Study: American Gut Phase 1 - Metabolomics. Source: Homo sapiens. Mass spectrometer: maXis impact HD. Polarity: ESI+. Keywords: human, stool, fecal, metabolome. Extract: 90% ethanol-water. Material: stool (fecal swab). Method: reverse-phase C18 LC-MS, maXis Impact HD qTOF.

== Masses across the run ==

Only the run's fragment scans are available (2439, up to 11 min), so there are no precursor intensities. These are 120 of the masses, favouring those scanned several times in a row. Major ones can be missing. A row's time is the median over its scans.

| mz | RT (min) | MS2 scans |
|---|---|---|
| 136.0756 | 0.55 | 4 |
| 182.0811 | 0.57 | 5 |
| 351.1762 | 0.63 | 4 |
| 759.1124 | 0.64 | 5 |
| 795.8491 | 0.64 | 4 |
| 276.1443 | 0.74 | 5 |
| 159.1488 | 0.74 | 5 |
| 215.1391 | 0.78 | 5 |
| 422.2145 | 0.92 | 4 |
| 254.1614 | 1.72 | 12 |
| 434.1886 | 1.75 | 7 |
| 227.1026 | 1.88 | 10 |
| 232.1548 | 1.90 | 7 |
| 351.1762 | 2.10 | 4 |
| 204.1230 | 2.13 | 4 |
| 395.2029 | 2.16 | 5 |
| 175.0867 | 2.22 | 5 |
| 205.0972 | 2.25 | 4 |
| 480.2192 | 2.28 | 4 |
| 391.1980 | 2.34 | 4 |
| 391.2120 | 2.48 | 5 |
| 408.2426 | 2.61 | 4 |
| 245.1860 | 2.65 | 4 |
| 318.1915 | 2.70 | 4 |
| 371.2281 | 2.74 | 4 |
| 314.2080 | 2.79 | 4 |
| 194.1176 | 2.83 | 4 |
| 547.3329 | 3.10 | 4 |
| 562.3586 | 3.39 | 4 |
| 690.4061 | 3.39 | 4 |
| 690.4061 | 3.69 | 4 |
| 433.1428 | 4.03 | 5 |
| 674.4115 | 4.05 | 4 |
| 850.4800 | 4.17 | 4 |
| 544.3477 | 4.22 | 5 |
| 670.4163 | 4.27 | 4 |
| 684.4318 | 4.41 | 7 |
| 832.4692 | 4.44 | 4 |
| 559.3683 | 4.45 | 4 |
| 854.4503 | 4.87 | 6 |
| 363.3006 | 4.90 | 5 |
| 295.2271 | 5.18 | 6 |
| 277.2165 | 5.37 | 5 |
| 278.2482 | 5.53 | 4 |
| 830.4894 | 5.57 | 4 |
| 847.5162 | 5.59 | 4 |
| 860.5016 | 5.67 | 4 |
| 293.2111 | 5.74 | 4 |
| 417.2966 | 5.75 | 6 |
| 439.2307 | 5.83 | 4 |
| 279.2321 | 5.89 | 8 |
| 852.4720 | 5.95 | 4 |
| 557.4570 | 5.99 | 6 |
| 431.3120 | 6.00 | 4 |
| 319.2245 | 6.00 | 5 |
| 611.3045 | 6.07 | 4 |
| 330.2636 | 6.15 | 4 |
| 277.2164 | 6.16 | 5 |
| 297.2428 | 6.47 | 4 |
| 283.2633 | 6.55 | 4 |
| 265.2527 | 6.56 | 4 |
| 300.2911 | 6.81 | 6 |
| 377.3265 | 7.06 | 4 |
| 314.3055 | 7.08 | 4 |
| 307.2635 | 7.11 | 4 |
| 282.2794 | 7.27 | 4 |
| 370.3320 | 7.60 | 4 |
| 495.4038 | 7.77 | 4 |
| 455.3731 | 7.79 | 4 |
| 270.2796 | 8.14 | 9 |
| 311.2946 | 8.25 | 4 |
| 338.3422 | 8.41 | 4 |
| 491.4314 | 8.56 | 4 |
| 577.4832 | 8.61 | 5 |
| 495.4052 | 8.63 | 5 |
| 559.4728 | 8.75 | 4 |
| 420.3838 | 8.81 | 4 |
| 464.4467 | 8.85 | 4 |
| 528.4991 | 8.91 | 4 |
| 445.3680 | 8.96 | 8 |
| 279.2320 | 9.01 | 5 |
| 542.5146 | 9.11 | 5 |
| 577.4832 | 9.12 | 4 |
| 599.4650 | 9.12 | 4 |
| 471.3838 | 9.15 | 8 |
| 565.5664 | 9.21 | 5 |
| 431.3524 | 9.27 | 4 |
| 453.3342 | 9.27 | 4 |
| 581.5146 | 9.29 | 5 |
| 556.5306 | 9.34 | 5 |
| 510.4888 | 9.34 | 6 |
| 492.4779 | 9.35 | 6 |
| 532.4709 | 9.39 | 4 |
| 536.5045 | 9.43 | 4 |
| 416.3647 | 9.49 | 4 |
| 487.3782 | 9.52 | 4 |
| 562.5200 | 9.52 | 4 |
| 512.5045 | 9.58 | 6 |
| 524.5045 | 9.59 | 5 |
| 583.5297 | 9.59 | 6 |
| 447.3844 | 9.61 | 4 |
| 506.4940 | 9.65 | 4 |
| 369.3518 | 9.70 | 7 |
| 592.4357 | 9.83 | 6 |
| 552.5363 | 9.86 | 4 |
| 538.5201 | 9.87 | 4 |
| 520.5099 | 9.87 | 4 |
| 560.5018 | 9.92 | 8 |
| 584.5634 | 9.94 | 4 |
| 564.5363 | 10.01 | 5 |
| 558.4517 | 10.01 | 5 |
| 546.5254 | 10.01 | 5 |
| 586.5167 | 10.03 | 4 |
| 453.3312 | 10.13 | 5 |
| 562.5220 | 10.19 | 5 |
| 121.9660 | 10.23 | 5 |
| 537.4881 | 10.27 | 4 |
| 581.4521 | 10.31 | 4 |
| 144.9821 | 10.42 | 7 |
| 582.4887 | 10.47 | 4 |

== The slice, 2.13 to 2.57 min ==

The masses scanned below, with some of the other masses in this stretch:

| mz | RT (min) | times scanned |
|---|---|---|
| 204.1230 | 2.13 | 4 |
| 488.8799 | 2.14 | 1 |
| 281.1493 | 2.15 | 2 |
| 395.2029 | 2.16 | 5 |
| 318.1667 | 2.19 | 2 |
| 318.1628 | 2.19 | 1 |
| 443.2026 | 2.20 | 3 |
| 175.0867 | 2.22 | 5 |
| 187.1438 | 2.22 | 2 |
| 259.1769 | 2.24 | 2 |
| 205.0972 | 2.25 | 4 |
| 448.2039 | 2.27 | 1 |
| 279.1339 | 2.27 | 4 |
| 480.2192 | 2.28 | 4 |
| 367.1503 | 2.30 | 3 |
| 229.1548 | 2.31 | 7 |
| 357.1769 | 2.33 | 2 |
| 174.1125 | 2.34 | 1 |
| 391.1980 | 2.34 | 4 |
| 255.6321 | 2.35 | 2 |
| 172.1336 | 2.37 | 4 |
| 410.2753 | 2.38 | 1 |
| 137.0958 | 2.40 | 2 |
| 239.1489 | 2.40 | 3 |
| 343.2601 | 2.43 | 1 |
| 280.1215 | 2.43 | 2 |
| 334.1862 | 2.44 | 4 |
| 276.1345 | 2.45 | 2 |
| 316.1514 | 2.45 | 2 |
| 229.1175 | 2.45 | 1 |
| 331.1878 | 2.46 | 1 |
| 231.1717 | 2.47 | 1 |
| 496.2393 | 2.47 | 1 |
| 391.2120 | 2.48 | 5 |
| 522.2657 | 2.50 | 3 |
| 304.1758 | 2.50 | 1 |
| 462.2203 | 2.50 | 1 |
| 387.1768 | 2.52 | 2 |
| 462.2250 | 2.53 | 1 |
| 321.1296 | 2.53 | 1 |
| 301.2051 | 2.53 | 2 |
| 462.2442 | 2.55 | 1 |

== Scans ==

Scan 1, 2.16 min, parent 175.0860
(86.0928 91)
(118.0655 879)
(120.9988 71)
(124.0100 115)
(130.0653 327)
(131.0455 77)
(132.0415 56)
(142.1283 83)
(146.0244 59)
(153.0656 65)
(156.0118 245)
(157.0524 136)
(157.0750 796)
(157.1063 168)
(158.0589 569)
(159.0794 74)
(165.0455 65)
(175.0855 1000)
Losses from the precursor: NH3 to 158.0589, H2O to 157.0750, CH3NO to 130.0653. Candidate ion formulas, none certain: C10H11N2O+, score 0.84. Top candidate: [M+H]+ of C10H10N2O. Under C10H11N2O+: assigned ions: 158.0589 C10H8NO+, 157.0750 C10H9N2+, 130.0653 C9H8N+, 118.0655 C8H8N+.

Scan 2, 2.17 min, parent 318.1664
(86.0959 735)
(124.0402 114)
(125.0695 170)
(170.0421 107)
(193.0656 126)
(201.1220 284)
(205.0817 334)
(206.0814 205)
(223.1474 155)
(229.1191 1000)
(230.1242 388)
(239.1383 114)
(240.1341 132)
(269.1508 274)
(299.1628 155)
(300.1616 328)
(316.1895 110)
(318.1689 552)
Fragments with one fitting formula: 86.0959 C5H12N+.

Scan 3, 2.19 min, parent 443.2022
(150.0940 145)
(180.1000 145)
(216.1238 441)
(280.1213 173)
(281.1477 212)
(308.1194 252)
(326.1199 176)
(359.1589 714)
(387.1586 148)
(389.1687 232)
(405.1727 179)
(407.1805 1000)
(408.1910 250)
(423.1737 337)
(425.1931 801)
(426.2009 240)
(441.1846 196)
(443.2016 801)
Likely formula C20H30N2O9 ([M+H]+, ion C20H31N2O9+).

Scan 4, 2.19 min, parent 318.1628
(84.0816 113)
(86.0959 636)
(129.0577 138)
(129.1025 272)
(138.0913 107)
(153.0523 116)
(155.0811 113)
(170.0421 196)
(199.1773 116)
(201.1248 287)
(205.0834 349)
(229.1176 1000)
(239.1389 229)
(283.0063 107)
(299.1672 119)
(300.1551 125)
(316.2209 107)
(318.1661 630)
Fragments with one fitting formula: 138.0913 C8H12NO+, 129.1025 C6H13N2O+, 86.0959 C5H12N+.

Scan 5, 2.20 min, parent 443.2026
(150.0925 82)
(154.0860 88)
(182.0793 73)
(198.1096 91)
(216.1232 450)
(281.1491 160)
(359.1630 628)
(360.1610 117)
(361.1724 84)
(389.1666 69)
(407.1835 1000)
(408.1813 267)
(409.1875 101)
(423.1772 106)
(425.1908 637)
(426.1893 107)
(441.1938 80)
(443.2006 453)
Losses from the precursor: H2O to 425.1908, C6H10O5 to 281.1491. Fragments with one fitting formula: 154.0860 C8H12NO2+.

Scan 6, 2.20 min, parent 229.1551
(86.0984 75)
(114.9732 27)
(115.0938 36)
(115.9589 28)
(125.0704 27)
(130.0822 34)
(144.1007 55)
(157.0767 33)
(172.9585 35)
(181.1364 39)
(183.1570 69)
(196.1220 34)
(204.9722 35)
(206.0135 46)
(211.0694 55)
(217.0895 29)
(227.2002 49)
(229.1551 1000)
Composition C11H21N2O3+; not identified further. A better scan would help confirm this.

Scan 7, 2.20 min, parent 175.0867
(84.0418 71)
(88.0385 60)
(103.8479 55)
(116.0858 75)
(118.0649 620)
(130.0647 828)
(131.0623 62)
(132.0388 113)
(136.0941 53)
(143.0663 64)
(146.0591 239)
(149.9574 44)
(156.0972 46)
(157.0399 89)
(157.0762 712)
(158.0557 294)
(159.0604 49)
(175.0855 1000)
Likely formula C10H10N2O ([M+H]+, ion C10H11N2O+). Confidence 0.93. Class: Indoles and derivatives. A better scan would help confirm this.
Assigned peaks:
  m/z 175.0855 C10H11N2O+ precursor
  m/z 157.0762 C10H9N2+ (loss of H2O)
  m/z 146.0591 C9H8NO+ (loss of CH3N)
  m/z 130.0647 C9H8N+ (loss of CH3NO)
  m/z 118.0649 C8H8N+ (loss of C2H3NO)
Chance of each structure for C10H10N2O [M+H]+:
  indole-3-acetamide, NC(=O)Cc1c[nH]c2ccccc12 (0.27)
  something else (0.73)

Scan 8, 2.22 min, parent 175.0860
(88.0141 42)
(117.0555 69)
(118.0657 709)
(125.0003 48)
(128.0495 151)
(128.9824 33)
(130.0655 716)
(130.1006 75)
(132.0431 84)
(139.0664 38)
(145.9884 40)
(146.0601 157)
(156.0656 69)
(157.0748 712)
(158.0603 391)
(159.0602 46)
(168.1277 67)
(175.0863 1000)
Likely formula C10H10N2O ([M+H]+, ion C10H11N2O+). A better scan would help confirm this. Confidence 0.84.
Assigned peaks:
  m/z 175.0863 C10H11N2O+ precursor
  m/z 158.0603 C10H8NO+ (loss of NH3)
  m/z 157.0748 C10H9N2+ (loss of H2O)
  m/z 146.0601 C9H8NO+ (loss of CH3N)
  m/z 130.0655 C9H8N+ (loss of CH3NO)
  m/z 128.0495 C9H6N+ (loss of CH5NO)
  m/z 118.0657 C8H8N+ (loss of C2H3NO)
Chance of each structure for C10H10N2O [M+H]+:
  indole-3-acetamide, NC(=O)Cc1c[nH]c2ccccc12 (0.25)
  something else (0.75)

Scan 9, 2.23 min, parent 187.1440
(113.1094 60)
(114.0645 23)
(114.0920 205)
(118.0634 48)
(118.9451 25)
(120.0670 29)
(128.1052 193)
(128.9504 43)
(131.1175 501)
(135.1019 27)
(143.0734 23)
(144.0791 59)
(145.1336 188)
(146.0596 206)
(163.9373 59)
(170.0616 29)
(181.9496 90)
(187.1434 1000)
Likely formula C9H18N2O2 ([M+H]+, ion C9H19N2O2+). Confidence 0.96. Class: Carboxylic acids and derivatives.
Assigned peaks:
  m/z 187.1434 C9H19N2O2+ precursor
  m/z 145.1336 C7H17N2O+ (loss of C2H2O)
  m/z 131.1175 C6H15N2O+ (loss of C3H4O)
  m/z 114.0920 C6H12NO+ (loss of C3H7NO)
Chance of each structure for C9H18N2O2 [M+H]+:
  N-(4-acetamidobutyl)propanamide, CCC(=O)NCCCCNC(C)=O (in silico) (0.16)
  something else (0.84)

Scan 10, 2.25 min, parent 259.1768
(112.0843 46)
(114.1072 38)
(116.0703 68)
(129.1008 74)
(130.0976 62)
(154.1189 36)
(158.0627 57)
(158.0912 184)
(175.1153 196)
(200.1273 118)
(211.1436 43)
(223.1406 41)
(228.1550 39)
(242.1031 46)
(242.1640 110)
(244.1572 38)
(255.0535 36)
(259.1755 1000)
Likely formula C11H22N4O3 ([M+H]+, ion C11H23N4O3+).

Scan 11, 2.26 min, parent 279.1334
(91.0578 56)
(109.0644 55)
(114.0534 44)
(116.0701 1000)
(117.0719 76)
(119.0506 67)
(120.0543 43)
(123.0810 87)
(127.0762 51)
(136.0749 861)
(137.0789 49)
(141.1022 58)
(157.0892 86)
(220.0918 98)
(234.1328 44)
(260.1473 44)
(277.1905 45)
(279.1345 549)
Likely tyrosyl-proline, NC(Cc1ccc(O)cc1)C(=O)N1CCCC1C(=O)O or a close isomer (C14H18N2O4, [M+H]+). Confidence 0.74. Class: Carboxylic acids and derivatives.
Assigned peaks:
  m/z 279.1345 C14H19N2O4+ precursor
  m/z 141.1022 C7H13N2O+ (loss of C7H6O3)
  m/z 136.0749 C8H10NO+ (loss of C6H9NO3)
  m/z 123.0810 C8H11O+ (loss of C6H8N2O3)
  m/z 116.0701 C5H10NO2+ (loss of C9H9NO2)
  m/z 109.0644 C7H9O+ (loss of C7H10N2O3)
Chance of each structure for C14H18N2O4 [M+H]+:
  tyrosyl-proline, NC(Cc1ccc(O)cc1)C(=O)N1CCCC1C(=O)O (0.45)
  NC(Cc1cccc(O)c1)C(=O)N1CCCC1C(=O)O (in silico) (0.03)
  something else (0.52)

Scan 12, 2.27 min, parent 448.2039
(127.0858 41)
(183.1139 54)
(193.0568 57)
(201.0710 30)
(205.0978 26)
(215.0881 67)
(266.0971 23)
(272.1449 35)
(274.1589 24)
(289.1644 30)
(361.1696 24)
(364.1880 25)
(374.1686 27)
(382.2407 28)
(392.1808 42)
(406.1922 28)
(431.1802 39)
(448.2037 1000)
Losses from the precursor: C2H2O to 406.1922.

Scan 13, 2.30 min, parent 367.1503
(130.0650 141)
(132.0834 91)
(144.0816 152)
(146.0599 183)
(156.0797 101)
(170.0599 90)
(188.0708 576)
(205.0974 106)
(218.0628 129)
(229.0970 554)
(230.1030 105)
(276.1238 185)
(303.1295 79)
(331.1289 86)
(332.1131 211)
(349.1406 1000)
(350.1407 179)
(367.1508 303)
Composition C17H23N2O7+; not identified further. Confidence 1.00.
Assigned peaks:
  m/z 367.1508 C17H23N2O7+ precursor
  m/z 332.1131 C17H18NO6+ (loss of H2O + NH3)
  m/z 331.1289 C17H19N2O5+ (loss of 2 H2O)
  m/z 229.0970 C13H13N2O2+ (loss of C4H10O5)
  m/z 205.0974 C11H13N2O2+ (loss of C6H10O5)
  m/z 188.0708 C11H10NO2+ (loss of C6H13NO5)
  m/z 170.0599 C11H8NO+ (loss of C6H15NO6)
  m/z 156.0797 C11H10N+
  m/z 146.0599 C9H8NO+
  m/z 130.0650 C9H8N+

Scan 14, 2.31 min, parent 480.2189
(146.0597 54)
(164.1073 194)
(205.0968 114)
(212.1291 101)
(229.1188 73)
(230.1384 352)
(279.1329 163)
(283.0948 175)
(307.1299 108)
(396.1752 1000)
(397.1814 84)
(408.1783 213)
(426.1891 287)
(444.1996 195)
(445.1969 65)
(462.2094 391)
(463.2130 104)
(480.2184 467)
Best ion formula, uncertain: C19H34N3O11+. A better scan would help confirm this.

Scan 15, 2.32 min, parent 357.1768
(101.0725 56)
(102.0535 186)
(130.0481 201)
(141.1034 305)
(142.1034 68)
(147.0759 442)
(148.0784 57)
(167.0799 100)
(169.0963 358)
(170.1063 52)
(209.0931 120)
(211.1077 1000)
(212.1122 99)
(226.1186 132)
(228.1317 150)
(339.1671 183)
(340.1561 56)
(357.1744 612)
Likely formula C15H24N4O6 ([M+H]+, ion C15H25N4O6+). Confidence 0.95. Class: Carboxylic acids and derivatives.
Assigned peaks:
  m/z 357.1744 C15H25N4O6+ precursor
  m/z 226.1186 C10H16N3O3+ (loss of C5H9NO3)
  m/z 211.1077 C10H15N2O3+ (loss of C5H10N2O3)
  m/z 169.0963 C8H13N2O2+ (loss of C7H12N2O4)
  m/z 147.0759 C5H11N2O3+
Chance of each structure for C15H24N4O6 [M+H]+:
  CC(C)CC1NC(=O)C(CC(=O)NC(CCC(N)=O)C(=O)O)NC1=O (in silico) (0.12)
  something else (0.88)

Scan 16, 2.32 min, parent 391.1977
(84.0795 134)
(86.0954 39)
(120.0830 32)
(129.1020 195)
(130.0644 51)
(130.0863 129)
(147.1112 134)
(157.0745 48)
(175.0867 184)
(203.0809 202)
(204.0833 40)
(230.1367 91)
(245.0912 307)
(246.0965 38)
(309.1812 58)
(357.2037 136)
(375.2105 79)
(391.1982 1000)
Likely formula C19H26N4O5 ([M+H]+, ion C19H27N4O5+). Confidence 0.78.
Assigned peaks:
  m/z 309.1812 C16H25N2O4+ (loss of C3H2N2O)
  m/z 245.0912 C13H13N2O3+ (loss of C6H14N2O2)
  m/z 203.0809 C11H11N2O2+ (loss of C8H16N2O3)
  m/z 175.0867 C10H11N2O+
  m/z 130.0863 C6H12NO2+
  m/z 130.0644 C9H8N+
  m/z 129.1020 C6H13N2O+
  m/z 86.0954 C5H12N+
Chance of each structure for C19H26N4O5 [M+H]+:
  NCCCCC(NC(=O)CC1NC(=O)C(Cc2ccccc2)NC1=O)C(=O)O (in silico) (0.15)
  something else (0.85)

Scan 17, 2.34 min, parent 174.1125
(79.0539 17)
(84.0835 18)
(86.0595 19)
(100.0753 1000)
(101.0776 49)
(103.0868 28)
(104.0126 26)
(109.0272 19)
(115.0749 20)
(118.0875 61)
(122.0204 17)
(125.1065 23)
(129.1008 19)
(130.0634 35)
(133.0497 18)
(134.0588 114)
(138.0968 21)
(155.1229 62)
Likely formula C8H15NO3 ([M+H]+, ion C8H16NO3+). A better scan would help confirm this. Confidence 0.92.
Assigned peaks:
  m/z 100.0753 C5H10NO+ (loss of C3H6O2)

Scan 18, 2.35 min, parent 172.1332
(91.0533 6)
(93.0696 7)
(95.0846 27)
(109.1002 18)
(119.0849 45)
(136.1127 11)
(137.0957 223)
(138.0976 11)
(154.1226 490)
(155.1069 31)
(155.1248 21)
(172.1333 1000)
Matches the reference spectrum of gabapentin. Formula C9H17NO2, ion [M+H]+, structure C1CCCCC1(CN)CC(=O)O.
Assigned peaks:
  m/z 172.1333 C9H18NO2+ precursor
  m/z 155.1069 C9H15O2+ (loss of NH3)
  m/z 154.1226 C9H16NO+ (loss of H2O)
  m/z 137.0957 C9H13O+ (loss of H2O + NH3)
  m/z 119.0849 C9H11+ (loss of 2 H2O + NH3)
  m/z 109.1002 C8H13+ (loss of CH5NO2)
  m/z 95.0846 C7H11+ (loss of C2H7NO2)
  m/z 93.0696 C7H9+
  m/z 91.0533 C7H7+

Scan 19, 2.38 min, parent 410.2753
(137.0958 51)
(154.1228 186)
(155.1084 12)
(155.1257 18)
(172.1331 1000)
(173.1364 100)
Candidate ion formulas, none certain: C19H40NO8+, score 0.70. Under C19H40NO8+: assigned product ions: 172.1331 C9H18NO2+, 154.1228 C9H16NO+, 137.0958 C9H13O+.

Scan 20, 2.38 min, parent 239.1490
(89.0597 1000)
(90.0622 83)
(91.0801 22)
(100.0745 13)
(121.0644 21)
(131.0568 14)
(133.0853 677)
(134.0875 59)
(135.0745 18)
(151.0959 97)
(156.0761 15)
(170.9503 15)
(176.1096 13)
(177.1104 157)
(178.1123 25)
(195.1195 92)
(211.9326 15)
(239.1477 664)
[M+H]+ of C10H22O6, probably pentaethylene glycol, OCCOCCOCCOCCOCCO. Confidence 0.86. Class: Organooxygen compounds. A better scan would help confirm this.
Assigned peaks:
  m/z 239.1477 C10H23O6+ precursor
  m/z 151.0959 C6H15O4+ (loss of C4H8O2)
  m/z 133.0853 C6H13O3+ (loss of C4H10O3)
  m/z 89.0597 C4H9O2+ (loss of C6H14O4)
Chance of each structure for C10H22O6 [M+H]+:
  pentaethylene glycol, OCCOCCOCCOCCOCCO (0.86)
  something else (0.14)

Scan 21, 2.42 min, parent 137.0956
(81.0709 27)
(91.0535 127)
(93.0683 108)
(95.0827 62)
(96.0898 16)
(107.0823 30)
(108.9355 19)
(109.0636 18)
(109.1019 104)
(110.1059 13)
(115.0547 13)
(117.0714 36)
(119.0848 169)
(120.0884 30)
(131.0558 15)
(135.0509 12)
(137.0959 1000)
Best ion formula, uncertain: C9H13O+. A better scan would help confirm this. Confidence 0.76.
Assigned peaks:
  m/z 137.0959 C9H13O+ precursor
  m/z 119.0848 C9H11+ (loss of H2O)
  m/z 109.1019 C8H13+ (loss of CO)
  m/z 91.0535 C7H7+ (loss of C2H6O)

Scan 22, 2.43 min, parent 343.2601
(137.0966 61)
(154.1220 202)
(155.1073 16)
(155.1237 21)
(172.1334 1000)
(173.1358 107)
Appears at about the same time as scan 18, and together they fit one molecule, C9H17NO2, as [M+H]+ there and [2M+H]+ here. That would make the ion C18H35N2O4+.
Assigned peaks:
  m/z 172.1334 C9H18NO2+ (loss of C9H17NO2)
  m/z 154.1220 C9H16NO+ (loss of C9H19NO3)
  m/z 137.0966 C9H13O+

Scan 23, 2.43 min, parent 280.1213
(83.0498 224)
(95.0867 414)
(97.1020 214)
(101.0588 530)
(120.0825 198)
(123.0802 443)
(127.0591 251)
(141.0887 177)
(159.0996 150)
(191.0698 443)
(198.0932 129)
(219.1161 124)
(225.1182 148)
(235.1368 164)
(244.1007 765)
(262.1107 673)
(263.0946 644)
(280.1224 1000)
Best ion formula, uncertain: C11H22NO5S+. Confidence 0.76.
Assigned peaks:
  m/z 280.1224 C11H22NO5S+ precursor
  m/z 263.0946 C11H19O5S+ (loss of NH3)
  m/z 262.1107 C11H20NO4S+ (loss of H2O)
  m/z 244.1007 C11H18NO3S+ (loss of 2 H2O)
  m/z 123.0802 C8H11O+
  m/z 101.0588 C5H9O2+ (loss of C6H13NO3S)
  m/z 97.1020 C7H13+ (loss of C4H9NO5S)
  m/z 83.0498 C5H7O+ (loss of C6H15NO4S)

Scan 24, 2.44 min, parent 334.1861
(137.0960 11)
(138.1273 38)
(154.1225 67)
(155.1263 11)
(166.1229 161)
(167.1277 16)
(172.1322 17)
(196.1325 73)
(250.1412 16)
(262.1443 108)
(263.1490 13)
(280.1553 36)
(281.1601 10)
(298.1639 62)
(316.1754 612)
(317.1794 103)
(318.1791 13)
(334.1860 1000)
Composition C15H28NO7+; not identified further. Confidence 0.92.
Assigned peaks:
  m/z 334.1860 C15H28NO7+ precursor
  m/z 316.1754 C15H26NO6+ (loss of H2O)
  m/z 298.1639 C15H24NO5+ (loss of 2 H2O)
  m/z 262.1443 C15H20NO3+
  m/z 196.1325 C11H18NO2+ (loss of C4H10O5)
  m/z 166.1229 C10H16NO+ (loss of C5H12O6)
  m/z 154.1225 C9H16NO+ (loss of C6H12O6)
  m/z 138.1273 C9H16N+ (loss of C6H12O7)

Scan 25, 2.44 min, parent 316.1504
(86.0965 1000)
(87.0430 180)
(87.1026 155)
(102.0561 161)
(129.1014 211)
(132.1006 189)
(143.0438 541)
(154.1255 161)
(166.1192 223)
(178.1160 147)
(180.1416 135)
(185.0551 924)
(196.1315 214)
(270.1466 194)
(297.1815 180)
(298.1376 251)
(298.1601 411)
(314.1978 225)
Best ion formula, uncertain: C13H22N3O6+. Confidence 0.80.
Assigned peaks:
  m/z 185.0551 C7H9N2O4+ (loss of C6H13NO2)
  m/z 166.1192 C5H16N3O3+ (loss of C8H6O3)
  m/z 143.0438 C5H7N2O3+ (loss of C8H15NO3)
  m/z 129.1014 C6H13N2O+ (loss of C7H9NO5)
  m/z 87.0430 C4H7O2+
  m/z 86.0965 C5H12N+

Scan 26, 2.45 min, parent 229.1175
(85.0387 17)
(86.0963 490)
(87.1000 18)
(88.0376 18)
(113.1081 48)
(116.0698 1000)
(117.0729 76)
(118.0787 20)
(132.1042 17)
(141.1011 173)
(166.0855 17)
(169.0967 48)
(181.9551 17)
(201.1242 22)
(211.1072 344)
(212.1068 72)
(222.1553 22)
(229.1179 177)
Likely formula C10H16N2O4 ([M+H]+, ion C10H17N2O4+). A better scan would help confirm this. Confidence 0.85.
Assigned peaks:
  m/z 229.1179 C10H17N2O4+ precursor
  m/z 211.1072 C10H15N2O3+ (loss of H2O)
  m/z 169.0967 C8H13N2O2+ (loss of C2H4O2)
  m/z 141.1011 C7H13N2O+ (loss of C3H4O3)
  m/z 116.0698 C5H10NO2+ (loss of C5H7NO2)
  m/z 86.0963 C5H12N+ (loss of C5H5NO4)
Chance of each structure for C10H16N2O4 [M+H]+:
  CC(C)CC1NC(=O)C(CC(=O)O)NC1=O (0.19)
  something else (0.81)

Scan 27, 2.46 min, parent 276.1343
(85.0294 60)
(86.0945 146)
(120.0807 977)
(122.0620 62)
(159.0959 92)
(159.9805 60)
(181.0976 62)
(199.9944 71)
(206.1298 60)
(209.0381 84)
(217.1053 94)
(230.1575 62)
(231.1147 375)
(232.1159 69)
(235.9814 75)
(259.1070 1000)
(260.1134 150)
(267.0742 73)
Best ion formula, uncertain: C14H18N3O3+. Confidence 0.84.
Assigned peaks:
  m/z 259.1070 C14H15N2O3+ (loss of NH3)
  m/z 181.0976 C9H13N2O2+ (loss of C5H5NO)
  m/z 120.0807 C8H10N+ (loss of C6H8N2O3)

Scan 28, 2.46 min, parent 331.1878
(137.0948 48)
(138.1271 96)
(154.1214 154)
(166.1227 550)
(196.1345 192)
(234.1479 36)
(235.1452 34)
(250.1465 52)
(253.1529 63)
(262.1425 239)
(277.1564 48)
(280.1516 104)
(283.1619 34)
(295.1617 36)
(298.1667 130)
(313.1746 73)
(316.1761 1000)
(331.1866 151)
Fragments with one fitting formula: 166.1227 C10H16NO+, 138.1271 C9H16N+.

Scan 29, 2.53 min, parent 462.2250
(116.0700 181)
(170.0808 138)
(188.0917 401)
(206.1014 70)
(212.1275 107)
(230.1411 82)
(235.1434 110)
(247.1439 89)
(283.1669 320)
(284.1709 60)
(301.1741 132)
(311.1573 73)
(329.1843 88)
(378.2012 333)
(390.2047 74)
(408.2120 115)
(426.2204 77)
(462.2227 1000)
Fragments with one fitting formula: 170.0808 C8H12NO3+, 116.0700 C5H10NO2+.

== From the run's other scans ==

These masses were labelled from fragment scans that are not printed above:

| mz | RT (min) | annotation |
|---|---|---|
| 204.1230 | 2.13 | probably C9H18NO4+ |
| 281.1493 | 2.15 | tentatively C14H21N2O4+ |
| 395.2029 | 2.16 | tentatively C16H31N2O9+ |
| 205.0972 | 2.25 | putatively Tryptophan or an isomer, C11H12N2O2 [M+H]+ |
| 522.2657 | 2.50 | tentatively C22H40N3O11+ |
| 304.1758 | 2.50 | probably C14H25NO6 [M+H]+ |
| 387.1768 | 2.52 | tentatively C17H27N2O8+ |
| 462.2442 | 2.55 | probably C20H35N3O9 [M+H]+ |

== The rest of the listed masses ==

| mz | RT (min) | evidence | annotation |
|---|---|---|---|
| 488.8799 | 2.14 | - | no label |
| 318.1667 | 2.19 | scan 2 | no label |
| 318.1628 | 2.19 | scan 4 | no label |
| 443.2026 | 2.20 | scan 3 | probably C20H30N2O9 [M+H]+ |
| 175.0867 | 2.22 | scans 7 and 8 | probably C10H10N2O [M+H]+ |
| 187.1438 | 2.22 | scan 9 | probably C9H18N2O2 [M+H]+ |
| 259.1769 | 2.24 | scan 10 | probably C11H22N4O3 [M+H]+ |
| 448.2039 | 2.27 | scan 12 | no label |
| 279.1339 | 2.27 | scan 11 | likely tyrosyl-proline or an isomer, C14H18N2O4 [M+H]+ |
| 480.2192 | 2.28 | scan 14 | tentatively C19H34N3O11+ |
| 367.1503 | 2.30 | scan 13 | C17H23N2O7+ |
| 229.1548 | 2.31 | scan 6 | probably C11H21N2O3+ |
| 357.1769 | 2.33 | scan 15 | probably C15H24N4O6 [M+H]+ |
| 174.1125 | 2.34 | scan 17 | probably C8H15NO3 [M+H]+ |
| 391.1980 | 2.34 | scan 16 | probably C19H26N4O5 [M+H]+ |
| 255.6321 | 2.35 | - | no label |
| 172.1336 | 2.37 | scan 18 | putatively gabapentin, C9H17NO2 [M+H]+ |
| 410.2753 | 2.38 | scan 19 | no label |
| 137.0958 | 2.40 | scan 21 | tentatively C9H13O+ |
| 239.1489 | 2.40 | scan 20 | likely pentaethylene glycol, C10H22O6 [M+H]+, usually a lab contaminant |
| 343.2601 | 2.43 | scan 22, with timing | probably [2M+H]+ of the molecule that gives 172.1336 (putatively gabapentin) |
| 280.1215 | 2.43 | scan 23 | tentatively C11H22NO5S+ |
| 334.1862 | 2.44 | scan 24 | C15H28NO7+ |
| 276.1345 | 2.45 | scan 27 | tentatively C14H18N3O3+ |
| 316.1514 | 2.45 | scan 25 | tentatively C13H22N3O6+ |
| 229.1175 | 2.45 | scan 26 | probably C10H16N2O4 [M+H]+ |
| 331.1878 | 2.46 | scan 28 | no label |
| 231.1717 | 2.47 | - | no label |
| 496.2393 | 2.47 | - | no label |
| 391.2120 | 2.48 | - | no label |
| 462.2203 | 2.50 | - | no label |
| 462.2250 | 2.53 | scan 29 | no label |
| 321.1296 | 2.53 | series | likely an ethoxylated polymer, one of a series with steps of C2H4O |
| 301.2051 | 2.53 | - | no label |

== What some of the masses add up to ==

- At 2.37 min, 2 masses probably come from one molecule, putatively gabapentin (C9H17NO2): 172.1336 [M+H]+ and 343.2601 [2M+H]+.